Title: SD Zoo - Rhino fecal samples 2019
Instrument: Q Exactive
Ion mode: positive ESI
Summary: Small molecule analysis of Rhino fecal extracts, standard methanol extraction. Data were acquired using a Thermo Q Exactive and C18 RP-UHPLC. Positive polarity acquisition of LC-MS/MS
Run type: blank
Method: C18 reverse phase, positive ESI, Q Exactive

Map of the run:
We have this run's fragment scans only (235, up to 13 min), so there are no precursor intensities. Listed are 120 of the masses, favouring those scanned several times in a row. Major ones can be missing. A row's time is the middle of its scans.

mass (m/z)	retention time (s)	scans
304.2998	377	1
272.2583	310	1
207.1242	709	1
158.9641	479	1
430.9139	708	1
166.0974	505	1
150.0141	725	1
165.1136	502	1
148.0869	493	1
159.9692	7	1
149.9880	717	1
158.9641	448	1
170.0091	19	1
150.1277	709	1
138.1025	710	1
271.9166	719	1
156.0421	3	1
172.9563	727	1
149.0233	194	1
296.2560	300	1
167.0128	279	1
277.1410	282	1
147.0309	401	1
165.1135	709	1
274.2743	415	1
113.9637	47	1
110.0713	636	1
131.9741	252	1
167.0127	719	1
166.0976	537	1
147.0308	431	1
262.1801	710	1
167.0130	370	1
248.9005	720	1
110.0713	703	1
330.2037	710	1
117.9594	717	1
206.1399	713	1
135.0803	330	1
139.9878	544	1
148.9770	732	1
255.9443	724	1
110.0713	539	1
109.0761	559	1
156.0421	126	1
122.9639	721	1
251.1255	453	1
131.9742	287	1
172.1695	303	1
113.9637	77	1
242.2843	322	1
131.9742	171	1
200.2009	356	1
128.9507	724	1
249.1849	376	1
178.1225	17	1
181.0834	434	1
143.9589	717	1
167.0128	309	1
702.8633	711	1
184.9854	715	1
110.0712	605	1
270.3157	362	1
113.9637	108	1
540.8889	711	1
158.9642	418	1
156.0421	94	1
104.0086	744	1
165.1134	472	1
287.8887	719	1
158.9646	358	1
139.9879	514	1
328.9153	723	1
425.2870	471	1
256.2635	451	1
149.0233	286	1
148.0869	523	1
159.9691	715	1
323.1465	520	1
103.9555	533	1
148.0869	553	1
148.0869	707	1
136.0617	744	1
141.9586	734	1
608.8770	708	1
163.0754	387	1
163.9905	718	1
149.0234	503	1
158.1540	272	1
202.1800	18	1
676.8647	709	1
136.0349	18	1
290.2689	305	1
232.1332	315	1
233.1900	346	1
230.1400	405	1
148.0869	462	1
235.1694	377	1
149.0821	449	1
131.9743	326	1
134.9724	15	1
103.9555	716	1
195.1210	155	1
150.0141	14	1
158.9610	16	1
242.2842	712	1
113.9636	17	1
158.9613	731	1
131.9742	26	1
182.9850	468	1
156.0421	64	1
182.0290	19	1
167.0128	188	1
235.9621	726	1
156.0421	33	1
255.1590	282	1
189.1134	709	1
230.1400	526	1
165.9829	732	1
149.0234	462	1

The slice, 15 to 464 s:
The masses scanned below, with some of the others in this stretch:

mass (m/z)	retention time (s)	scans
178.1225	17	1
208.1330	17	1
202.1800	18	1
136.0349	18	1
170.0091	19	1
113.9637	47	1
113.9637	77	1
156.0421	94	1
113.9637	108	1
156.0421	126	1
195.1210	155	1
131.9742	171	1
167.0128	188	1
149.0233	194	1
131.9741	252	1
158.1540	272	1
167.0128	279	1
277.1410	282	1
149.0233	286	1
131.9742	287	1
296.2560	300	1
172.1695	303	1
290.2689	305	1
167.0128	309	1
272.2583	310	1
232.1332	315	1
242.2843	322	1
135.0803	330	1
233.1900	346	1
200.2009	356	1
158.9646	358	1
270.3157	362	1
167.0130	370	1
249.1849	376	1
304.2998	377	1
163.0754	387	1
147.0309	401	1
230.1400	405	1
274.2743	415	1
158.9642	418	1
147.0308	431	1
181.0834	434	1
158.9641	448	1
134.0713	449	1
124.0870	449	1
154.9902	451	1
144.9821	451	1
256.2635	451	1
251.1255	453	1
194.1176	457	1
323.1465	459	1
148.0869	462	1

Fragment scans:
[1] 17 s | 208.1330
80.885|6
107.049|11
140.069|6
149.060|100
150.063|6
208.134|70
Ion formula C12H18NO2+; adduct and structure open.
Assigned peaks:
- 107.049 = C7H7O+
- 149.060 = C9H9O2+ (C3H9N lost)
- 208.134 = precursor

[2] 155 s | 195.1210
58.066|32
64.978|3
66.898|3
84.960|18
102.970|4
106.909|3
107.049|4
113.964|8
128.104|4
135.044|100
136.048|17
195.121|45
Ion formula C11H16NO2+; adduct and structure open. What was isolated is the M+1 isotope of that ion.

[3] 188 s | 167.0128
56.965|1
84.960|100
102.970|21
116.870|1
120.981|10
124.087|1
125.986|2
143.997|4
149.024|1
Likely inorganic or metal-containing ion.

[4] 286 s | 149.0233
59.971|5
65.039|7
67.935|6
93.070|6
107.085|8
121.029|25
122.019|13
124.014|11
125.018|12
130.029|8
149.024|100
Ion formula C8H5O3+; adduct and structure open.

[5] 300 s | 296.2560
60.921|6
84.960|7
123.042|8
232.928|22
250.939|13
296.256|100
Ion formula C16H35NNaO2+; adduct and structure open. Another ion of the same compound would help confirm this.

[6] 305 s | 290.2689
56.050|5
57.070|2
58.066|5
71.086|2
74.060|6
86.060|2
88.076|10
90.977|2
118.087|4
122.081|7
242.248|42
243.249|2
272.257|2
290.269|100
Ion C16H36NO3+, likely [M+H]+ of C16H35NO3; structure open.
Assigned peaks:
- 56.050 = C3H6N+
- 57.070 = C4H9+
- 58.066 = C3H8N+
- 71.086 = C5H11+
- 74.060 = C3H8NO+
- 86.060 = C4H8NO+
- 88.076 = C4H10NO+
- 118.087 = C5H12NO2+
- 122.081 = C4H12NO3+
- 242.248 = C15H32NO+ (CH4O2 lost)
- 290.269 = precursor
Structure candidates for C16H35NO3 [M+H]+, most likely first:
- N,N-bis(2-hydroxyethyl)dodecan-1-amine oxide, CCCCCCCCCCCC[N+]([O-])(CCO)CCO (0.49)
- other (0.51)

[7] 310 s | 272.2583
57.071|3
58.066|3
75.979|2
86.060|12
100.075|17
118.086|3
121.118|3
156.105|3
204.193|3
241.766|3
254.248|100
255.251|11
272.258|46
Ion C16H34NO2+, likely [M+H]+ of C16H33NO2; structure open.
Assigned peaks:
- 86.060 = C4H8NO+
- 100.075 = C5H10NO+
- 254.248 = C16H32NO+ (H2O lost)
- 272.258 = precursor
Structure candidates for C16H33NO2 [M+H]+, most likely first:
- CCCCCCCCCCCCN1CCOC(O)C1 (in silico) (0.11)
- other (0.89)

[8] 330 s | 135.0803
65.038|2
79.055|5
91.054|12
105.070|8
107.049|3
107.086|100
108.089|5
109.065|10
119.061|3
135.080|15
Ion formula C9H11O+; adduct and structure open.
Assigned peaks:
- 79.055 = C6H7+ (C3H4O lost)
- 91.054 = C7H7+ (C2H4O lost)
- 105.070 = C8H9+ (CH2O lost)
- 107.086 = C8H11+ (CO lost)
- 109.065 = C7H9O+ (C2H2 lost)
- 135.080 = precursor

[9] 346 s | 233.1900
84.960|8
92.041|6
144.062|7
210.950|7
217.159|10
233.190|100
Ion C16H25O+, likely [M+H]+ of C16H24O; structure open.

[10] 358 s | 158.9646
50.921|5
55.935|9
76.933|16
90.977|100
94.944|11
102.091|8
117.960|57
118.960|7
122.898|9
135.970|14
Likely salt cluster ion.

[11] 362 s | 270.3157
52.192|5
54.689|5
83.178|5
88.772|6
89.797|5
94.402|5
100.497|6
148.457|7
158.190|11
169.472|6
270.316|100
Ion formula C18H40N+; adduct and structure open. A better scan would help confirm this.

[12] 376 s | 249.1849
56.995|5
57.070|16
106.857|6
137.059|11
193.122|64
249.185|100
Likely 3',5'-Bis(tert-butyl)-4'-hydroxyacetophenone, CC(=O)c1cc(C(C)(C)C)c(O)c(C(C)(C)C)c1 (C16H24O2, [M+H]+).
Assigned peaks:
- 57.070 = C4H9+ from *C(C)(C)C
- 137.059 = C8H9O2+
- 193.122 = C12H17O2+ from *c1cc(C(C)=O)cc(C(C)(C)C)c1O
- 249.185 = precursor
Structure candidates for C16H24O2 [M+H]+, most likely first:
- 3',5'-Bis(tert-butyl)-4'-hydroxyacetophenone, CC(=O)c1cc(C(C)(C)C)c(O)c(C(C)(C)C)c1 (0.76)
- 1-(3,5-ditert-butyl-2-hydroxyphenyl)ethanone, CC(=O)c1cc(C(C)(C)C)cc(C(C)(C)C)c1O (0.03)
- 7-tert-butyl-2,2,8-trimethyl-3,4-dihydrochromen-6-ol, Cc1c2c(cc(O)c1C(C)(C)C)CCC(C)(C)O2 (0.03)
- other (0.18)

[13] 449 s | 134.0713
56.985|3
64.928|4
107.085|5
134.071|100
Ion C7H8N3+, likely [M+H]+ of C7H7N3; structure open.

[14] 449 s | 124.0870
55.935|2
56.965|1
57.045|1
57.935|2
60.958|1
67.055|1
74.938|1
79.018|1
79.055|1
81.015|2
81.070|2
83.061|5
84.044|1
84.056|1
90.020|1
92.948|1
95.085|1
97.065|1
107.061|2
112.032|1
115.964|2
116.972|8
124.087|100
Ion formula C6H10N3+; adduct and structure open.

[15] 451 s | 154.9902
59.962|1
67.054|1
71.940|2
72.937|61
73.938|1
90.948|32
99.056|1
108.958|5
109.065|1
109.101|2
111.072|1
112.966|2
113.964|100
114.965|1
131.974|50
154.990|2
Likely inorganic or metal-containing ion.

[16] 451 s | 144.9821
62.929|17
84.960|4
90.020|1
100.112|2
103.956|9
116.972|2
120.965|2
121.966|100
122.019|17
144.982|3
Likely inorganic or metal-containing ion.

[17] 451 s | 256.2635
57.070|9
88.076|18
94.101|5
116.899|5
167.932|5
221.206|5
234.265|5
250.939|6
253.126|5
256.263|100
Tentatively 4-Dodecylmorpholine, CCCCCCCCCCCCN1CCOCC1 or a related isomer (C16H33NO, [M+H]+).

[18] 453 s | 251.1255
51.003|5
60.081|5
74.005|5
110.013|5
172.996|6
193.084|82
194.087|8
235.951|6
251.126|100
Ion formula probably C12H20NaO4+.
Assigned peaks:
- 193.084 = C9H14NaO3+ (C3H6O lost)
- 251.126 = precursor

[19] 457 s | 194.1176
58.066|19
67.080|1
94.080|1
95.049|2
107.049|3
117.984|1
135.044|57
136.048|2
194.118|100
[M]+ of C11H16NO2; best candidate, uncertain: (4-carboxyphenyl)methyl-trimethylazanium, C[N+](C)(C)Cc1ccc(C(=O)O)cc1.
Assigned peaks:
- 58.066 = C3H8N+
- 107.049 = C7H7O+ (C4H9NO lost)
- 135.044 = C8H7O2+ (C3H9N lost)
- 194.118 = precursor
Structure candidates for C11H16NO2 [M]+, most likely first:
- (4-carboxyphenyl)methyl-trimethylazanium, C[N+](C)(C)Cc1ccc(C(=O)O)cc1 (0.58)
- (3-carboxyphenyl)methyl-trimethylazanium, C[N+](C)(C)Cc1cccc(C(=O)O)c1 (0.06)
- other (0.36)

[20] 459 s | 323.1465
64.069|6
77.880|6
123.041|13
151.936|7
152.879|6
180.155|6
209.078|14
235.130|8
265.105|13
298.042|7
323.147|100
Ion formula probably C15H24NaO6+.
Assigned peaks:
- 123.041 = C5H8NaO2+
- 209.078 = C9H14NaO4+
- 235.130 = C12H20NaO3+ (C3H4O3 lost)
- 265.105 = C12H18NaO5+ (C3H6O lost)
- 323.147 = precursor

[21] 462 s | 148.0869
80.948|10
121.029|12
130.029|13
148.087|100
Ion formula probably C8H10N3+.

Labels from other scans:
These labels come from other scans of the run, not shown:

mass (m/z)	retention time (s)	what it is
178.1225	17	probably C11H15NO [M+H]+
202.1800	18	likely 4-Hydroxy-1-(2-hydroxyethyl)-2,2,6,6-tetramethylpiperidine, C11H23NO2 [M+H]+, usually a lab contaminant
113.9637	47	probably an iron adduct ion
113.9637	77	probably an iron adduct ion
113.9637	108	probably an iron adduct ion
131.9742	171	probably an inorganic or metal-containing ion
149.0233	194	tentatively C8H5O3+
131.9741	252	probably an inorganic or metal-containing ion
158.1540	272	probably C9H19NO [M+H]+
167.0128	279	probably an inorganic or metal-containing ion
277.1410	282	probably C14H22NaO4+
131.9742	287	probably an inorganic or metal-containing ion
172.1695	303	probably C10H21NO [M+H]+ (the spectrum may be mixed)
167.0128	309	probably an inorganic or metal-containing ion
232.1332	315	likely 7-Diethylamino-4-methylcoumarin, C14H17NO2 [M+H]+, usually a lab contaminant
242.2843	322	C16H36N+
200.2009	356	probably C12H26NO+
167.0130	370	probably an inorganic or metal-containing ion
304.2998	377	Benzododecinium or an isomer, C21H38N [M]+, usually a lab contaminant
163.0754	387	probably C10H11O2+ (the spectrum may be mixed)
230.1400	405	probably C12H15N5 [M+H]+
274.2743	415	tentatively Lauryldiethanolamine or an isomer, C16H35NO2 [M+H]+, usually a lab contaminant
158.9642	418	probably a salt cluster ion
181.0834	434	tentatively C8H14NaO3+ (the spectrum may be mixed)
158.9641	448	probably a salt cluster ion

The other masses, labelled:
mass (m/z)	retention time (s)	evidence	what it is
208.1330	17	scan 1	C12H18NO2+
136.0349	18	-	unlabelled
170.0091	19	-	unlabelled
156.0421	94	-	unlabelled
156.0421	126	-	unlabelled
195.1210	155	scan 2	perhaps an isotope peak of C11H16NO2+
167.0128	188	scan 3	probably an inorganic or metal-containing ion
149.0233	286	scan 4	probably C8H5O3+
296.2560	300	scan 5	probably C16H35NNaO2+
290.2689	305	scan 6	probably C16H35NO3 [M+H]+
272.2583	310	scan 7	probably C16H33NO2 [M+H]+
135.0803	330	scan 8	C9H11O+
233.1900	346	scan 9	probably C16H24O [M+H]+
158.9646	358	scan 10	probably a salt cluster ion
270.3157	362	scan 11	probably C18H40N+
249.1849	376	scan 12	likely 3',5'-Bis(tert-butyl)-4'-hydroxyacetophenone, C16H24O2 [M+H]+, usually a lab contaminant
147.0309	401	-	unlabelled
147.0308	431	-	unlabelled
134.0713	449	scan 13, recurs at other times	probably C7H7N3 [M+H]+ (perhaps background, or a peak's tail)
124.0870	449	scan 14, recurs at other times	probably C6H10N3+ (perhaps background, or a peak's tail)
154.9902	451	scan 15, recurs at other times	probably an inorganic or metal-containing ion (perhaps background, or a peak's tail)
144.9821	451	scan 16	probably an inorganic or metal-containing ion
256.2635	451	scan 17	tentatively 4-Dodecylmorpholine or an isomer, C16H33NO [M+H]+, usually a lab contaminant
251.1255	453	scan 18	tentatively C12H20NaO4+
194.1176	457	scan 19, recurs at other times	tentatively (4-carboxyphenyl)methyl-trimethylazanium, C11H16NO2 [M]+, usually a lab contaminant (perhaps background, or a peak's tail)
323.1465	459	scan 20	tentatively C15H24NaO6+
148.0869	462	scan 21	tentatively C8H10N3+